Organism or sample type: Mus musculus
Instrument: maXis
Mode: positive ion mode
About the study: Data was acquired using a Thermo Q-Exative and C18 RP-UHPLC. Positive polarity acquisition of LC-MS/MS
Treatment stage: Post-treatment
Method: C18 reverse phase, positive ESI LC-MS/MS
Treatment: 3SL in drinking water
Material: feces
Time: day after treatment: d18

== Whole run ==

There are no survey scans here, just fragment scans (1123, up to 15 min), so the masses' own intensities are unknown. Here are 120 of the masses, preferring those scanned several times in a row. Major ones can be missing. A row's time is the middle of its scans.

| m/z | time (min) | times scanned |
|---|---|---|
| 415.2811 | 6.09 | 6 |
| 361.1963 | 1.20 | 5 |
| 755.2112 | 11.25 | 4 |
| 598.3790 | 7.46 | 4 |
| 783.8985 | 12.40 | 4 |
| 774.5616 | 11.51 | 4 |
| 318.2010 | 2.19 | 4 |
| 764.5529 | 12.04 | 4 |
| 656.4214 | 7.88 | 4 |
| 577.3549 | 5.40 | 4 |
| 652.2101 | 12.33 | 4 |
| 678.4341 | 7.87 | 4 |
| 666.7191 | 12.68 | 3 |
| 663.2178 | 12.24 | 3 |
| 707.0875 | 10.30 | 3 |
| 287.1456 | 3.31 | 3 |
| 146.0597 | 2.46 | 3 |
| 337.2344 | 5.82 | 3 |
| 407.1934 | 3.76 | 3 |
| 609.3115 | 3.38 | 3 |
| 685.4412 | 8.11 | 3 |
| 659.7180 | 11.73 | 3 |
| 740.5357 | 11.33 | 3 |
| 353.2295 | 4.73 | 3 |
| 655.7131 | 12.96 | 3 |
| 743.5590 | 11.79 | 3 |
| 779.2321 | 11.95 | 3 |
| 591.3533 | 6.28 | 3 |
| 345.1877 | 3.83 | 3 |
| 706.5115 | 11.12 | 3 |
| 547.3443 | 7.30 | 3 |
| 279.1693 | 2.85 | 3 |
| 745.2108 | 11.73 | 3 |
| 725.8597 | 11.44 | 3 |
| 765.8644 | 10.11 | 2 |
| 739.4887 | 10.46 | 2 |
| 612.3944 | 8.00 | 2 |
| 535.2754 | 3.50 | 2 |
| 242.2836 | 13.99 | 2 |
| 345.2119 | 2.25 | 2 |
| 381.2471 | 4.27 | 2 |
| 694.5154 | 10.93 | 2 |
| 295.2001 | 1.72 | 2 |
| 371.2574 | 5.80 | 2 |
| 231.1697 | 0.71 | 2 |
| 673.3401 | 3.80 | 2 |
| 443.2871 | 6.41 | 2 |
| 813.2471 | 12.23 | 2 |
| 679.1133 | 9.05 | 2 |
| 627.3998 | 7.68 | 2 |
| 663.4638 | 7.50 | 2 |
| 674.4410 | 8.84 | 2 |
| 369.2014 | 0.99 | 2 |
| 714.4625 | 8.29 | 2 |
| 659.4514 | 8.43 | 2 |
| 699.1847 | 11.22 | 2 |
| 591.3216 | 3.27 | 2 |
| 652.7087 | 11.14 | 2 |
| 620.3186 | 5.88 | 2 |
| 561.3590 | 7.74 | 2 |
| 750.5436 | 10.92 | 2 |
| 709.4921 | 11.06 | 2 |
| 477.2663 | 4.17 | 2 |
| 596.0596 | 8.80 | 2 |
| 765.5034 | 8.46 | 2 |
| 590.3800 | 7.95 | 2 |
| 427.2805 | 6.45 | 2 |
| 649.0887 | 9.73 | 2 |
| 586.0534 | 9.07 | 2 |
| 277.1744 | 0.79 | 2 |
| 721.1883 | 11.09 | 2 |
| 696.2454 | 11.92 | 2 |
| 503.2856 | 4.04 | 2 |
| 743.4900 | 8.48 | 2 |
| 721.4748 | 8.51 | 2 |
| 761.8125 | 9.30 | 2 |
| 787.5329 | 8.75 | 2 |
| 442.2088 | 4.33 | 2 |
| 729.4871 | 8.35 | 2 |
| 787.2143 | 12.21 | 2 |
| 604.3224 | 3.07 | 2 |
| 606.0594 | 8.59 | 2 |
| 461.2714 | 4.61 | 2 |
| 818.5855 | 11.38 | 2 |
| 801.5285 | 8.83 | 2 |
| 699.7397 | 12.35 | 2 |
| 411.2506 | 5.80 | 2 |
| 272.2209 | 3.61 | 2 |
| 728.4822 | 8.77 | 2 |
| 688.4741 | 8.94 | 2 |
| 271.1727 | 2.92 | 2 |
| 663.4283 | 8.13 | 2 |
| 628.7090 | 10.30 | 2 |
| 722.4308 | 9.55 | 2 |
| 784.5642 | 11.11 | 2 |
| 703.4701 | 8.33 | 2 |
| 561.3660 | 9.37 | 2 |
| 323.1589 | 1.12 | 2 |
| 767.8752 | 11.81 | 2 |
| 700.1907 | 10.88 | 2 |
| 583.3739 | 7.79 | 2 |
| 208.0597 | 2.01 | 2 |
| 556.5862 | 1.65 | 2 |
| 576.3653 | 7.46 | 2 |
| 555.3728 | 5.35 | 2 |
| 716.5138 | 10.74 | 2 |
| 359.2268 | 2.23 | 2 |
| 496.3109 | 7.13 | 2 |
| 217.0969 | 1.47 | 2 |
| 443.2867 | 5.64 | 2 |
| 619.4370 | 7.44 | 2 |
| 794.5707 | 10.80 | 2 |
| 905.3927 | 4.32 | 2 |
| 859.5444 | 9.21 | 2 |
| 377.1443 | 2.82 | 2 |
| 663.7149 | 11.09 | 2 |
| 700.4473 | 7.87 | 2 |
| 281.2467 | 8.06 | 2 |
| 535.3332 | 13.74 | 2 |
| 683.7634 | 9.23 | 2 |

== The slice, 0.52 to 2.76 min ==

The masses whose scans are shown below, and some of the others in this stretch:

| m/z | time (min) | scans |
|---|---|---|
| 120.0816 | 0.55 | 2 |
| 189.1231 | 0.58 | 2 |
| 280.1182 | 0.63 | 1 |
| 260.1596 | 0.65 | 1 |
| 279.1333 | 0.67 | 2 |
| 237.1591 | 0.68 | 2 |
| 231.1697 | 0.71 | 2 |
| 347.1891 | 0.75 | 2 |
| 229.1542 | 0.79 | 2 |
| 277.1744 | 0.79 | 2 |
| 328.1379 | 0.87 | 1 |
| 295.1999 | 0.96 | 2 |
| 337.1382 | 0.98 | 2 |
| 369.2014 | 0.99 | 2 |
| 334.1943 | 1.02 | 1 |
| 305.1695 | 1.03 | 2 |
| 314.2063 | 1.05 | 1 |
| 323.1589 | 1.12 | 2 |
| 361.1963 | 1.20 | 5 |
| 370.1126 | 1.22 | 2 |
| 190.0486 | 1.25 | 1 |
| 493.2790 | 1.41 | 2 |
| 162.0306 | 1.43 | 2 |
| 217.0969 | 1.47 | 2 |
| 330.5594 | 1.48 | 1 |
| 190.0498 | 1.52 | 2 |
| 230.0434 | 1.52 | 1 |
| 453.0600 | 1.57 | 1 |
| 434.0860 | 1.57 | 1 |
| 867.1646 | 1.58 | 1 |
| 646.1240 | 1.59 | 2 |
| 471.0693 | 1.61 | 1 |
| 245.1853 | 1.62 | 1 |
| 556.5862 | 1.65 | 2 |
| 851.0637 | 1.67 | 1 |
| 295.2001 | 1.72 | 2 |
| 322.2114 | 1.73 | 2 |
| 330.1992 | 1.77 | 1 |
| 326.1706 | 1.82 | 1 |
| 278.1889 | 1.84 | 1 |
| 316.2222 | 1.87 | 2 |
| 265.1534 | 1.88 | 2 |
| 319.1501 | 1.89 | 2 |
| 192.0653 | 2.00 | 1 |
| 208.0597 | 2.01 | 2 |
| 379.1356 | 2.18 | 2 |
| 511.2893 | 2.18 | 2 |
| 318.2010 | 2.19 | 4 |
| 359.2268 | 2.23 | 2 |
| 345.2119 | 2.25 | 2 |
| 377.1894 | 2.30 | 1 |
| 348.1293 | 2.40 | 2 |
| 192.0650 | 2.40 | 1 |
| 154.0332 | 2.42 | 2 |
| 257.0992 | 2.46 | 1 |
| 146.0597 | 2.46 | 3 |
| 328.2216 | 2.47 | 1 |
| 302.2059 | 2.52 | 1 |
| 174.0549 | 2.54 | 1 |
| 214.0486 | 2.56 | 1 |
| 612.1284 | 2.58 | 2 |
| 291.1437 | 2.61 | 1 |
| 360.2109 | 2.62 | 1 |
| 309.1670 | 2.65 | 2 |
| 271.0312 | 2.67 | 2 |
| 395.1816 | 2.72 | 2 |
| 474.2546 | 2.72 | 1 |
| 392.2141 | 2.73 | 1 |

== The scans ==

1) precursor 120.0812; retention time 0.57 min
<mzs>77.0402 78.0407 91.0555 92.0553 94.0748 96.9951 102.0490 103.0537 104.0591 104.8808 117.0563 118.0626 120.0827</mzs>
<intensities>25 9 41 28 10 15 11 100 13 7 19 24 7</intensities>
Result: Ion formula C8H10N+; adduct and structure open. This scan alone may not settle the call.

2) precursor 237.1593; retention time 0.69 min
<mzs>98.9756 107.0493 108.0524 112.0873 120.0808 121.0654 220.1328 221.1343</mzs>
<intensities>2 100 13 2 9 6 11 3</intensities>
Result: Likely N-(4-aminobutyl)-3-(4-hydroxyphenyl)propanimidic acid, NCCCCNC(=O)CCc1ccc(O)cc1 (C13H20N2O2, [M+H]+). Confidence 0.71.
Structure candidates for C13H20N2O2 [M+H]+, most likely first:
  N-(4-aminobutyl)-3-(4-hydroxyphenyl)propanimidic acid, NCCCCNC(=O)CCc1ccc(O)cc1 (71%)
  not listed (29%)
Fragment ions:
  107.0493: C7H7O+ hydroxybenzyl
  120.0808: C8H10N+ (C5H11NO2 lost)
  121.0654: C8H9O+ (*CCc1ccc(O)cc1)
  220.1328: C13H18NO2+ (NH3 lost)

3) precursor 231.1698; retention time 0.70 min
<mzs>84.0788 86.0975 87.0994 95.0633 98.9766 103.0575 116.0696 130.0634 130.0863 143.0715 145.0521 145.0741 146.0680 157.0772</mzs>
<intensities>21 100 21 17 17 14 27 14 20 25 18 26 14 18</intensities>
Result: Tentative composition C11H23N2O3+. This scan alone may not settle the call. Much of the strong signal is not assigned to this ion.

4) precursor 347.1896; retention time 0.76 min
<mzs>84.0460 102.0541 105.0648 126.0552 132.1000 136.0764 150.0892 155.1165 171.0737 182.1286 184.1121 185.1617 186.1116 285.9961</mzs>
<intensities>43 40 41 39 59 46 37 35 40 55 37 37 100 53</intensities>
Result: Tentative composition C14H27N4O6+. This spectrum alone may not be enough to confirm it. Confidence 0.53.
Fragment ions:
  102.0541: C4H8NO2+
  105.0648: C3H9N2O2+
  126.0552: C6H8NO2+
  136.0764: C8H10NO+
  155.1165: C8H15N2O+ (C6H12N2O5 lost)
  182.1286: C9H16N3O+ (C5H11NO5 lost)
  184.1121: C13H14N+
  186.1116: C9H16NO3+ (C5H11N3O3 lost)

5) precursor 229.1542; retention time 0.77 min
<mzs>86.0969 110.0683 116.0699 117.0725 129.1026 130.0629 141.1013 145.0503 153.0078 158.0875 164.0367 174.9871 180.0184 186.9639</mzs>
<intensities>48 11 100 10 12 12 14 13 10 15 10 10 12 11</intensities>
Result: Ion C11H21N2O3+, likely [M+H]+ of C11H20N2O3; structure open. Confidence 0.81. Likely class: Carboxylic acids and derivatives.
Fragment ions:
  86.0969: C5H12N+ (C6H9NO3 lost)
  116.0699: C5H10NO2+ (C6H11NO lost)
  129.1026: C6H13N2O+ (C5H8O2 lost)
  141.1013: C7H13N2O+ (C4H8O2 lost)

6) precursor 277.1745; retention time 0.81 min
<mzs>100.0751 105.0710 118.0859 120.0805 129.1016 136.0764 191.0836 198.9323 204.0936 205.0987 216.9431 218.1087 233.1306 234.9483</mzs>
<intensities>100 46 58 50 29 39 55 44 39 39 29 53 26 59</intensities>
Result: Low-mass fragments fit 120.0805 C8H10N+, 118.0859 C5H12NO2+. Commonly read as 120.0805 (phenylalanine immonium), though other structures fit.

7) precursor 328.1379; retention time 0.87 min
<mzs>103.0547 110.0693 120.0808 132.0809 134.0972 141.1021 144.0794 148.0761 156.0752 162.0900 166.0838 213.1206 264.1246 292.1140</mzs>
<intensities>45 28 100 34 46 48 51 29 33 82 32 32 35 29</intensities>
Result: Tentative composition C15H22NO7+. This scan alone may not settle the call. Confidence 0.79.
Fragment ions:
  103.0547: C8H7+
  120.0808: C8H10N+
  132.0809: C9H10N+ (C6H12O7 lost)
  134.0972: C9H12N+ (C6H10O7 lost)
  144.0794: C10H10N+ (C5H12O7 lost)
  148.0761: C9H10NO+ (C6H12O6 lost)
  162.0900: C10H12NO+ (C5H10O6 lost)

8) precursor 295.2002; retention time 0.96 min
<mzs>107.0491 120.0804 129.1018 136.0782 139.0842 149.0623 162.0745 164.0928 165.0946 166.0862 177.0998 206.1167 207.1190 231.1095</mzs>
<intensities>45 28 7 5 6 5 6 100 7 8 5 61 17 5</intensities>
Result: Ion C16H27N2O3+, likely [M+H]+ of C16H26N2O3; structure open. This scan alone may not settle the call. Confidence 0.73.
Fragment ions:
  107.0491: C7H7O+ (C9H20N2O2 lost)
  120.0804: C8H10N+ (C8H17NO3 lost)
  129.1018: C6H13N2O+ (C10H14O2 lost)
  166.0862: C9H12NO2+ (C7H15NO lost)
  206.1167: C12H16NO2+ (C4H11NO lost)

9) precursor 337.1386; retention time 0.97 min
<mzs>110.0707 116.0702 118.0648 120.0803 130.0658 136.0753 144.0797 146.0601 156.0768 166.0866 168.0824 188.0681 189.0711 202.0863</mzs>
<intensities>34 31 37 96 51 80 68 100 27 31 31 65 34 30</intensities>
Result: Ion formula C16H21N2O6+; adduct and structure open. This scan alone may not settle the call. Confidence 0.91.
Fragment ions:
  116.0702: C5H10NO2+
  118.0648: C8H8N+
  120.0803: C8H10N+
  130.0658: C9H8N+
  136.0753: C8H10NO+
  144.0797: C10H10N+ (C6H11NO6 lost)
  146.0601: C9H8NO+ (C7H13NO5 lost)
  166.0866: C9H12NO2+ (C7H9NO4 lost)
  202.0863: C12H12NO2+ (C4H9NO4 lost)

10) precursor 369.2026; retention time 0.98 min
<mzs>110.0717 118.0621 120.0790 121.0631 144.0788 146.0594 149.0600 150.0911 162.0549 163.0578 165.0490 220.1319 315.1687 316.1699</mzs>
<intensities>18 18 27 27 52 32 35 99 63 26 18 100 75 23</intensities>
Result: Losses from the precursor: 3 H2O to 315.1687.

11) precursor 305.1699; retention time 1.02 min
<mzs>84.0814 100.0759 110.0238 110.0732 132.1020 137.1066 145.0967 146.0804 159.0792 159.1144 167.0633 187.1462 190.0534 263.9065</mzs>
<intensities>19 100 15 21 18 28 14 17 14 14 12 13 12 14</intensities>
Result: Ion C13H25N2O6+, likely [M+H]+ of C13H24N2O6; structure open. This scan alone may not settle the call. Confidence 0.71.
Fragment ions:
  84.0814: C5H10N+
  100.0759: C5H10NO+
  110.0238: C5H4NO2+
  132.1020: C6H14NO2+ (C7H11NO4 lost)
  137.1066: C8H13N2+ (C5H12O6 lost)
  145.0967: C6H13N2O2+ (C7H12O4 lost)
  146.0804: C6H12NO3+ (C7H13NO3 lost)
  159.0792: C11H11O+

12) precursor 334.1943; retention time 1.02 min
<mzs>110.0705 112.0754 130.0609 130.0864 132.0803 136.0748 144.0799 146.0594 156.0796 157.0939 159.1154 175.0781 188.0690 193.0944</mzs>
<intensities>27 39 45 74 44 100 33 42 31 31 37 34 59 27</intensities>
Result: Low-mass fragments fit 132.0803 C9H10N+.

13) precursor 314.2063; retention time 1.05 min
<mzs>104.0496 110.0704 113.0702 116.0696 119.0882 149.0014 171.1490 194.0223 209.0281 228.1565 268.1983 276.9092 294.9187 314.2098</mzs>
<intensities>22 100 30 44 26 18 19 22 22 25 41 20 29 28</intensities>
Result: Tentative composition C15H28N3O4+. This spectrum alone may not be enough to confirm it.

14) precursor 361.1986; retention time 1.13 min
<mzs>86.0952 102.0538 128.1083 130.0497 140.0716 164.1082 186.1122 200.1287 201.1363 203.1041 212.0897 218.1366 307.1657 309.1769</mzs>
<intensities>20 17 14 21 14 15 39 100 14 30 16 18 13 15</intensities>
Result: Tentative composition C16H29N2O7+. This scan alone may not settle the call. Confidence 0.67.
Fragment ions:
  86.0952: C5H12N+
  102.0538: C4H8NO2+
  130.0497: C5H8NO3+
  186.1122: C9H16NO3+ (C7H13NO4 lost)
  200.1287: C10H18NO3+ (C6H11NO4 lost)
  212.0897: C10H14NO4+ (C6H15NO3 lost)
  218.1366: C10H20NO4+ (C6H9NO3 lost)
  307.1657: C16H23N2O4+ (3 H2O lost)

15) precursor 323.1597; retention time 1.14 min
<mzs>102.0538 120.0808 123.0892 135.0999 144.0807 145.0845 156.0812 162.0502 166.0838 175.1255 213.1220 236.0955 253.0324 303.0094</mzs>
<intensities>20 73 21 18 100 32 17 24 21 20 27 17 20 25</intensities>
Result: Tentative composition C16H23N2O5+. This scan alone may not settle the call.

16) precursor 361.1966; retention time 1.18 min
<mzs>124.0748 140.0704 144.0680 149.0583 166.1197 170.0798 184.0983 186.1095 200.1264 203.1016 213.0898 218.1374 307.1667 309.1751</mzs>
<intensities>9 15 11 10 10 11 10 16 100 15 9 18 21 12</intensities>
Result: Ion formula C16H29N2O7+; adduct and structure open. This scan alone may not settle the call. Confidence 0.91.
Fragment ions:
  124.0748: C7H10NO+
  140.0704: C7H10NO2+
  149.0583: C9H9O2+
  170.0798: C8H12NO3+ (C8H17NO4 lost)
  200.1264: C10H18NO3+ (C6H11NO4 lost)
  203.1016: C8H15N2O4+ (C8H14O3 lost)
  213.0898: C14H13O2+
  218.1374: C10H20NO4+ (C6H9NO3 lost)
  307.1667: C16H23N2O4+ (3 H2O lost)

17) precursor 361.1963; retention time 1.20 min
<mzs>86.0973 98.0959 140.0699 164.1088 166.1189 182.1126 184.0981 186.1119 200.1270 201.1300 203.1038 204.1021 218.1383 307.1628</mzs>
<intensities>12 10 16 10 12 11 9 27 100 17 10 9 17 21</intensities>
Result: Tentative composition C16H29N2O7+. This scan alone may not settle the call. Confidence 0.89.
Fragment ions:
  86.0973: C5H12N+
  98.0959: C6H12N+
  140.0699: C7H10NO2+
  186.1119: C9H16NO3+ (C7H13NO4 lost)
  200.1270: C10H18NO3+ (C6H11NO4 lost)
  203.1038: C8H15N2O4+ (C8H14O3 lost)
  218.1383: C10H20NO4+ (C6H9NO3 lost)
  307.1628: C16H23N2O4+ (3 H2O lost)

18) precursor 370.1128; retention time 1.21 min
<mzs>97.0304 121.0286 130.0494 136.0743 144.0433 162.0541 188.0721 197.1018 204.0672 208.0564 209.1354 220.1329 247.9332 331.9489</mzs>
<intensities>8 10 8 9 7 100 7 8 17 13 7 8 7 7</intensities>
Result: Tentative composition C16H20NO9+. Confidence 0.52.
Fragment ions:
  121.0286: C7H5O2+
  130.0494: C5H8NO3+
  136.0743: C8H10NO+
  144.0433: C9H6NO+
  162.0541: C9H8NO2+
  220.1329: C13H18NO2+ (C3H2O7 lost)

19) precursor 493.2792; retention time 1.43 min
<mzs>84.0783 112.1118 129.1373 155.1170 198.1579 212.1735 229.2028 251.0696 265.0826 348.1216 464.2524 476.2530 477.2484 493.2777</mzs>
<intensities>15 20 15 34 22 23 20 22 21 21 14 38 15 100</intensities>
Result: Losses from the precursor: NH3 to 476.2530. Low-mass fragments fit 129.1373 C7H17N2+, 112.1118 C7H14N+. Formula candidates: C26H38N4NaO4+, score 0.16.

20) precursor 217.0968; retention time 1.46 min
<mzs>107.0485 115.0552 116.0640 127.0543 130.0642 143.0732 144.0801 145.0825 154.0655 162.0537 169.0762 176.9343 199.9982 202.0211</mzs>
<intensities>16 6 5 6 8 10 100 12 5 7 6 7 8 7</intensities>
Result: Ion C12H13N2O2+, likely [M+H]+ of C12H12N2O2; structure open. Confidence 0.81.
Fragment ions:
  107.0485: C7H7O+ (C5H6N2O lost)
  115.0552: C9H7+ (C3H6N2O2 lost)
  127.0543: C10H7+ (C2H6N2O2 lost)
  130.0642: C9H8N+ (C3H5NO2 lost)
  144.0801: C10H10N+ (C2H3NO2 lost)
  154.0655: C11H8N+ (CH5NO2 lost)
  162.0537: C9H8NO2+ (C3H5N lost)
  169.0762: C11H9N2+ (CH4O2 lost)

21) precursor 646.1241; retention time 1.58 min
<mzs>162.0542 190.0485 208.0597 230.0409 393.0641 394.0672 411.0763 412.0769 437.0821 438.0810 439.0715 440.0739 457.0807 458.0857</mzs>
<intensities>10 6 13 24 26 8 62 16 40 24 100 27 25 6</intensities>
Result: Formula candidates: C29H28NO14S+, score 0.19.

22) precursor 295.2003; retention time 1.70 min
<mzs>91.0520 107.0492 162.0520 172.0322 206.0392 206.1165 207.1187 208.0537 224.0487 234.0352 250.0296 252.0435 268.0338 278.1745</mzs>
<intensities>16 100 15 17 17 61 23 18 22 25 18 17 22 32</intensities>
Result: Tentative composition C16H27N2O3+. Much of the strong signal is not assigned to this ion.

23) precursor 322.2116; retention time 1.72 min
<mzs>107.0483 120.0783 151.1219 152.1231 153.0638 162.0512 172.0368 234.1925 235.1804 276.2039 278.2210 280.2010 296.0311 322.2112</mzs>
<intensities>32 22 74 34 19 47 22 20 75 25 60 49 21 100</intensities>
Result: Tentative composition C17H28N3O3+. This scan alone may not settle the call.

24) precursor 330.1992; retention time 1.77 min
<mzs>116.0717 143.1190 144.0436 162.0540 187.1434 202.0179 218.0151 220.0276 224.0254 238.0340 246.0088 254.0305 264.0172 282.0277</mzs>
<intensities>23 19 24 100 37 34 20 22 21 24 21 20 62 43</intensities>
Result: Unknown.

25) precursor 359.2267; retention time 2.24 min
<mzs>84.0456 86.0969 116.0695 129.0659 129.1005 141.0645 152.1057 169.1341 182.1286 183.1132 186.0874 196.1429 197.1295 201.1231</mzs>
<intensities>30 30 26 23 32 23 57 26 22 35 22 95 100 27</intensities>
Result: Ion C16H31N4O5+, likely [M+H]+ of C16H30N4O5; structure open. This scan alone may not settle the call. Confidence 0.82.
Structure candidates for C16H30N4O5 [M+H]+, most likely first:
  Gln-Leu-Val, CC(C)CC(NC(=O)C(N)CCC(N)=O)C(=O)NC(C(=O)O)C(C)C (12%)
  Gln-Ile-Val, CCC(C)C(NC(=O)C(N)CCC(N)=O)C(=O)NC(C(=O)O)C(C)C (3%)
  not listed (85%)
Fragment ions:
  86.0969: C5H12N+
  116.0695: C5H10NO2+
  129.0659: C5H9N2O2+
  141.0645: C6H9N2O2+
  152.1057: C9H14NO+
  169.1341: C9H17N2O+ (C7H14N2O4 lost)
  182.1286: C9H16N3O+ (C7H15NO4 lost)
  183.1132: C9H15N2O2+ (C7H16N2O3 lost)
  186.0874: C7H12N3O3+ (C9H19NO2 lost)
  196.1429: C10H18N3O+ (C6H13NO4 lost)
  197.1295: C10H17N2O2+ (C6H14N2O3 lost)
  201.1231: C9H17N2O3+ (C7H14N2O2 lost)

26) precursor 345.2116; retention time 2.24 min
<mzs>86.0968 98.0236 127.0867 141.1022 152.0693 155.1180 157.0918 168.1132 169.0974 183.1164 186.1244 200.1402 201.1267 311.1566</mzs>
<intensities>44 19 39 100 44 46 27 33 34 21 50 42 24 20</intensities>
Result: Ion C15H29N4O5+, likely [M+H]+ of C15H28N4O5; structure open. This scan alone may not settle the call. Confidence 0.93.
Structure candidates for C15H28N4O5 [M+H]+, most likely first:
  Asn-Val-Leu, CC(C)CC(NC(=O)C(NC(=O)C(N)CC(N)=O)C(C)C)C(=O)O (17%)
  Asn-Val-Ile, CCC(C)C(NC(=O)C(NC(=O)C(N)CC(N)=O)C(C)C)C(=O)O (5%)
  not listed (78%)
Fragment ions:
  86.0968: C5H12N+
  98.0236: C4H4NO2+
  127.0867: C6H11N2O+
  141.1022: C7H13N2O+
  152.0693: C8H10NO2+ (C7H19N3O3 lost)
  155.1180: C8H15N2O+ (C7H14N2O4 lost)
  168.1132: C8H14N3O+ (C7H15NO4 lost)
  169.0974: C8H13N2O2+ (C7H16N2O3 lost)

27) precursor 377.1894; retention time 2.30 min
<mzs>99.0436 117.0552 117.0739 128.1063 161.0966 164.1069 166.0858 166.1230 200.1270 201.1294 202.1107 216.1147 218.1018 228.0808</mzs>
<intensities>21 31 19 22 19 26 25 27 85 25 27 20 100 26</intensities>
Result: Unassigned.

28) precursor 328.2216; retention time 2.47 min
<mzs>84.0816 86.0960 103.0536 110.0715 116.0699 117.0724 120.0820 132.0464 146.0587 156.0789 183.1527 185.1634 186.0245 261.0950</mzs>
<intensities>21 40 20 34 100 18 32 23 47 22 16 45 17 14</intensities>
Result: Ion C16H30N3O4+, likely [M+H]+ of C16H29N3O4; structure open. This scan alone may not settle the call. Confidence 0.71.
Structure candidates for C16H29N3O4 [M+H]+, most likely first:
  Ile-Val-Pro, CCC(C)C(N)C(=O)NC(C(=O)N1CCCC1C(=O)O)C(C)C (10%)
  Val-Ile-Pro, CCC(C)C(NC(=O)C(N)C(C)C)C(=O)N1CCCC1C(=O)O (9%)
  Leu-Val-Pro, CC(C)CC(N)C(=O)NC(C(=O)N1CCCC1C(=O)O)C(C)C (9%)
  Val-Leu-Pro, CC(C)CC(NC(=O)C(N)C(C)C)C(=O)N1CCCC1C(=O)O (6%)
  not listed (66%)
Fragment ions:
  84.0816: C5H10N+
  86.0960: C5H12N+
  103.0536: C8H7+
  110.0715: C5H8N3+
  116.0699: C5H10NO2+
  146.0587: C9H8NO+
  185.1634: C10H21N2O+ (C6H9NO3 lost)

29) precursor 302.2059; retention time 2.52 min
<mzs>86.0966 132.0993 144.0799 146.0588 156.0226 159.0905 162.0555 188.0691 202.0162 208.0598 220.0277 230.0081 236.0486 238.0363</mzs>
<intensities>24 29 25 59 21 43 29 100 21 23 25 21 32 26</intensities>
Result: Tentative composition C14H28N3O4+. This spectrum alone may not be enough to confirm it. Much of the strong signal is not assigned to this ion.

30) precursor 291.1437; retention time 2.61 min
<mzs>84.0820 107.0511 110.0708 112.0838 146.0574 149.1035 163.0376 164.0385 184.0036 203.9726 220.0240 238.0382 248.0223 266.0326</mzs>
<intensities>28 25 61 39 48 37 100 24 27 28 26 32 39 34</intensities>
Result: Tentative composition C14H19N4O3+. This scan alone may not settle the call.

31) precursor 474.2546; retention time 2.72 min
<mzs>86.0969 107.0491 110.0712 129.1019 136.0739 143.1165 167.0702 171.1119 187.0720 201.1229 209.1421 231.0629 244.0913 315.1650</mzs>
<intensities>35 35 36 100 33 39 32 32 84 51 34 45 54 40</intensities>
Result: Low-mass fragments fit 86.0969 C5H12N+. Commonly read as 86.0969 (leucine or isoleucine immonium), though other structures fit.

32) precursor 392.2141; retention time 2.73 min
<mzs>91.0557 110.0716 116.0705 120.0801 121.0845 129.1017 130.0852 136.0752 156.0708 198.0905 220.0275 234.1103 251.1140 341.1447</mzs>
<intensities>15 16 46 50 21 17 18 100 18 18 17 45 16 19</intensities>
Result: Low-mass fragments fit 120.0801 C8H10N+, 116.0705 C5H10NO2+. Commonly read as 120.0801 (phenylalanine immonium), though other structures fit.

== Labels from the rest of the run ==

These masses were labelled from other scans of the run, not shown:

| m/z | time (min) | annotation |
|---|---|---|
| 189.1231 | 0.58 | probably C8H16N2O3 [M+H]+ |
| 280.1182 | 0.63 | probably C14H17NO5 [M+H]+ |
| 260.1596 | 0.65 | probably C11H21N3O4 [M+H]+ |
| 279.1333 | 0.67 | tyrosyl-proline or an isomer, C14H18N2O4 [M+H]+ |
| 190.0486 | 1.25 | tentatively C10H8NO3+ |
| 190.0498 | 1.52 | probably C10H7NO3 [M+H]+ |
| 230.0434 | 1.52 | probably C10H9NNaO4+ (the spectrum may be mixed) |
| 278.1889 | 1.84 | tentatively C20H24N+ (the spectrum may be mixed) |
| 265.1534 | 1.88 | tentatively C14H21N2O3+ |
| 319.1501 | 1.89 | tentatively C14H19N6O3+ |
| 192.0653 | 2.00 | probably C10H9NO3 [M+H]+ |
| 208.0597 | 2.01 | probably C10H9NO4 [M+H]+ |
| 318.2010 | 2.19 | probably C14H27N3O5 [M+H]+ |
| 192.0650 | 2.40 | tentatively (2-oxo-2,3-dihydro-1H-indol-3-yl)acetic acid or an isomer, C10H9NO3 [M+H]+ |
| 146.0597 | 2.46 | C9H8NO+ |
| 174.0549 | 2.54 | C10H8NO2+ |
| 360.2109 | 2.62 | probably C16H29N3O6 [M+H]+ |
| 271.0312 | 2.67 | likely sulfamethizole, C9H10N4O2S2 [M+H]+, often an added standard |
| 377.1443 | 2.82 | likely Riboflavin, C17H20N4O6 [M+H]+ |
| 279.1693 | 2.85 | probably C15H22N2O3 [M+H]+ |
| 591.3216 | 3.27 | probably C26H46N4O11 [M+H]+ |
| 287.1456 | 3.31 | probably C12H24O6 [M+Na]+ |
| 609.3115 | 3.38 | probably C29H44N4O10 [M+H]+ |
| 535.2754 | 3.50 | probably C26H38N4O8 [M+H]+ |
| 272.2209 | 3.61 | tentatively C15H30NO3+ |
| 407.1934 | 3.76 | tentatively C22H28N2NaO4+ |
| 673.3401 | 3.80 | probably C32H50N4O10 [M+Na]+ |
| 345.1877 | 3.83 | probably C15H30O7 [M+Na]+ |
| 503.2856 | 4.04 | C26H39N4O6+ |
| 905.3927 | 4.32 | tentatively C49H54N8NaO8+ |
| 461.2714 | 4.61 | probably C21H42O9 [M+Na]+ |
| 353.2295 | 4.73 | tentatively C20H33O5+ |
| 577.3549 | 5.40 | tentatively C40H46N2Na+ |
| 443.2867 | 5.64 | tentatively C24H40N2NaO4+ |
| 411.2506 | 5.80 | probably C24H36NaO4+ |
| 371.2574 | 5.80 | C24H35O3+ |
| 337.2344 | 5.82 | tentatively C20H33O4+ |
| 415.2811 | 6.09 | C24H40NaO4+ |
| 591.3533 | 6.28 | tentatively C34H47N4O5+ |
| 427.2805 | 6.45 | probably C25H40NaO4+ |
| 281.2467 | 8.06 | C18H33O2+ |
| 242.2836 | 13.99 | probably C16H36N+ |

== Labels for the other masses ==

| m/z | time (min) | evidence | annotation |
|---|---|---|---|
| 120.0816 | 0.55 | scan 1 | probably C8H10N+ |
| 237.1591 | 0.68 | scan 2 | likely N-(4-aminobutyl)-3-(4-hydroxyphenyl)propanimidic acid, C13H20N2O2 [M+H]+ |
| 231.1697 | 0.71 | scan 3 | tentatively C11H23N2O3+ (the spectrum may be mixed) |
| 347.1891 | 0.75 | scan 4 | tentatively C14H27N4O6+ |
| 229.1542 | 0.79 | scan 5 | probably C11H20N2O3 [M+H]+ |
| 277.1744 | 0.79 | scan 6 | unknown |
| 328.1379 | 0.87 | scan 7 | tentatively C15H22NO7+ |
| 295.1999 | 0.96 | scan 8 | probably C16H26N2O3 [M+H]+ |
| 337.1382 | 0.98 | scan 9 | probably C16H21N2O6+ |
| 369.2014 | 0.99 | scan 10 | unknown |
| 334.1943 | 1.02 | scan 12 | unknown |
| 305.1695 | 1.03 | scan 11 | probably C13H24N2O6 [M+H]+ |
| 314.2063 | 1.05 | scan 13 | tentatively C15H28N3O4+ |
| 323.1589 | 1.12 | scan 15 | tentatively C16H23N2O5+ |
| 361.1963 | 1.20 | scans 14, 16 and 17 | tentatively C16H29N2O7+ |
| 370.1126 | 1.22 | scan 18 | tentatively C16H20NO9+ |
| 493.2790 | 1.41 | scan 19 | unknown |
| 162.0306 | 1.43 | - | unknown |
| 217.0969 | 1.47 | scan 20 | probably C12H12N2O2 [M+H]+ |
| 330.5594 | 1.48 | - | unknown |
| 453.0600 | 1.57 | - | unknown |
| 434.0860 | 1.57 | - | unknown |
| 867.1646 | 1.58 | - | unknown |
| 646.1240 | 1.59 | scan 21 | unknown |
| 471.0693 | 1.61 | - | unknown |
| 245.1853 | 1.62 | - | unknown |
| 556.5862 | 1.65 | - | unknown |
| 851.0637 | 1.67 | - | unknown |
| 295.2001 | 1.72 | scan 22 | tentatively C16H27N2O3+ (the spectrum may be mixed) |
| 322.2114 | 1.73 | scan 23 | tentatively C17H28N3O3+ |
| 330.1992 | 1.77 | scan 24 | unknown |
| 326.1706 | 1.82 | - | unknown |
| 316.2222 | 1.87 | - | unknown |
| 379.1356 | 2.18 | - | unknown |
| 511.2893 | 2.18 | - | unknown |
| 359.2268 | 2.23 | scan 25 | probably C16H30N4O5 [M+H]+ |
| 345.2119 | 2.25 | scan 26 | probably C15H28N4O5 [M+H]+ |
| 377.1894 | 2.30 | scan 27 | unknown |
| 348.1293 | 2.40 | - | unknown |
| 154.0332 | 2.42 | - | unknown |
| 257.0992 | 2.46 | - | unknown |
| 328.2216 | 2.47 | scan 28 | probably C16H29N3O4 [M+H]+ |
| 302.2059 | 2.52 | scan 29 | tentatively C14H28N3O4+ (the spectrum may be mixed) |
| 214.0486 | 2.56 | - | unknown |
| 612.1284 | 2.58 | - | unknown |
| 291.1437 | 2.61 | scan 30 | tentatively C14H19N4O3+ |
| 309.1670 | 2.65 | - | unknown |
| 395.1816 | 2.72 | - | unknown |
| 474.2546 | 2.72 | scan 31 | unknown |
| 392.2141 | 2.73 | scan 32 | unknown |
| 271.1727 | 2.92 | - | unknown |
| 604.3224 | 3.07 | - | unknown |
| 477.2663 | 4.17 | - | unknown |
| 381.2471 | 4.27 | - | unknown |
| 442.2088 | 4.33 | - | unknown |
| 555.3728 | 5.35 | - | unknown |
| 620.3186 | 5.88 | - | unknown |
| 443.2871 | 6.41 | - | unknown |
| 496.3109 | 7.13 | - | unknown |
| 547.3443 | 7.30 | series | likely a PEG-type polymer or detergent, in a series with steps of C2H4O |
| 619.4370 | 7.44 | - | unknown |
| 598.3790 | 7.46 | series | likely a PEG-type polymer or detergent, in a series with steps of C2H4O |
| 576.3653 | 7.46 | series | likely a PEG-type polymer or detergent, in a series with steps of C2H4O |
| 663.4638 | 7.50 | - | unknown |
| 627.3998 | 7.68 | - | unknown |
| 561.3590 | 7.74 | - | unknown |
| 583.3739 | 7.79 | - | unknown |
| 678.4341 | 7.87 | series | likely a PEG-type polymer or detergent, in a series with steps of C2H4O |
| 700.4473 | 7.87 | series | likely a PEG-type polymer or detergent, in a series with steps of C2H4O |
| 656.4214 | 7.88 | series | likely a PEG-type polymer or detergent, in a series with steps of C2H4O |
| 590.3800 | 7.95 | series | likely a PEG-type polymer or detergent, in a series with steps of C2H4O |
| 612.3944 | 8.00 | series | likely a PEG-type polymer or detergent, in a series with steps of C2H4O |
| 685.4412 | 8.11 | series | likely a PEG-type polymer or detergent, in a series with steps of C2H4O |
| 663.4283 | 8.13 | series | likely a PEG-type polymer or detergent, in a series with steps of C2H4O |
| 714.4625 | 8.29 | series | likely a PEG-type polymer or detergent, in a series with steps of C2H4O |
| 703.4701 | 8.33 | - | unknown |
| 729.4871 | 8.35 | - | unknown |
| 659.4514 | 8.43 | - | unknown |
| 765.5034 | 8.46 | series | likely a PEG-type polymer or detergent, in a series with steps of C2H4O |
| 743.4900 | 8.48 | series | likely a PEG-type polymer or detergent, in a series with steps of C2H4O |
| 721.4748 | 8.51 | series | likely a PEG-type polymer or detergent, in a series with steps of C2H4O |
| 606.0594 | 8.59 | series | likely a PEG-type polymer or detergent, in a series with steps of C2H4O |
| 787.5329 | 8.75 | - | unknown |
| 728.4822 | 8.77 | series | likely a PEG-type polymer or detergent, in a series with steps of C2H4O |
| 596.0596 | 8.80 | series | likely a PEG-type polymer or detergent, in a series with steps of C2H4O |
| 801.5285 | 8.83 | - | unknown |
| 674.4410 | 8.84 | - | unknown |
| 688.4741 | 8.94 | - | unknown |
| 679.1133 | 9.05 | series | likely a PEG-type polymer or detergent, in a series with steps of C2H4O |
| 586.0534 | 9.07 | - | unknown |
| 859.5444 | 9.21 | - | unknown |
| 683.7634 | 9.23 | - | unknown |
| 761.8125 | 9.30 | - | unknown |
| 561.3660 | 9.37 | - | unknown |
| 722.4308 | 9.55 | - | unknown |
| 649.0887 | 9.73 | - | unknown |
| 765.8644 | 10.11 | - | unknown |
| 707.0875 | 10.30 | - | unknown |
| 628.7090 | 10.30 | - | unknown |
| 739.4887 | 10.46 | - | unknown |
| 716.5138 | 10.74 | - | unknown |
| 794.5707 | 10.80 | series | likely a PEG-type polymer or detergent, in a series with steps of C2H4O |
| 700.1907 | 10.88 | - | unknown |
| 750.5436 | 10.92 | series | likely a PEG-type polymer or detergent, in a series with steps of C2H4O |
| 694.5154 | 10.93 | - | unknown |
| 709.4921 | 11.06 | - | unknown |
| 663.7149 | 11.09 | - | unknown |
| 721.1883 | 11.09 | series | likely a PEG-type polymer or detergent, in a series with steps of C2H4O |
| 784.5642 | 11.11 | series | likely a PEG-type polymer or detergent, in a series with steps of C2H4O |
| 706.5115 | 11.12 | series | likely a PEG-type polymer or detergent, in a series with steps of C2H4O |
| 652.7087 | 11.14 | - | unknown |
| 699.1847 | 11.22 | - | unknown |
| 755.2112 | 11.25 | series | likely a PEG-type polymer or detergent, in a series with steps of C2H4O |
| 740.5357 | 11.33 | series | likely a PEG-type polymer or detergent, in a series with steps of C2H4O |
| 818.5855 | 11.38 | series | likely a PEG-type polymer or detergent, in a series with steps of C2H4O |
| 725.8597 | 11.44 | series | likely a PEG-type polymer or detergent, in a series with steps of C2H4O |
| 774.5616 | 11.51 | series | likely a PEG-type polymer or detergent, in a series with steps of C2H4O |
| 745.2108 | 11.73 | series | likely a PEG-type polymer or detergent, in a series with steps of C2H4O |
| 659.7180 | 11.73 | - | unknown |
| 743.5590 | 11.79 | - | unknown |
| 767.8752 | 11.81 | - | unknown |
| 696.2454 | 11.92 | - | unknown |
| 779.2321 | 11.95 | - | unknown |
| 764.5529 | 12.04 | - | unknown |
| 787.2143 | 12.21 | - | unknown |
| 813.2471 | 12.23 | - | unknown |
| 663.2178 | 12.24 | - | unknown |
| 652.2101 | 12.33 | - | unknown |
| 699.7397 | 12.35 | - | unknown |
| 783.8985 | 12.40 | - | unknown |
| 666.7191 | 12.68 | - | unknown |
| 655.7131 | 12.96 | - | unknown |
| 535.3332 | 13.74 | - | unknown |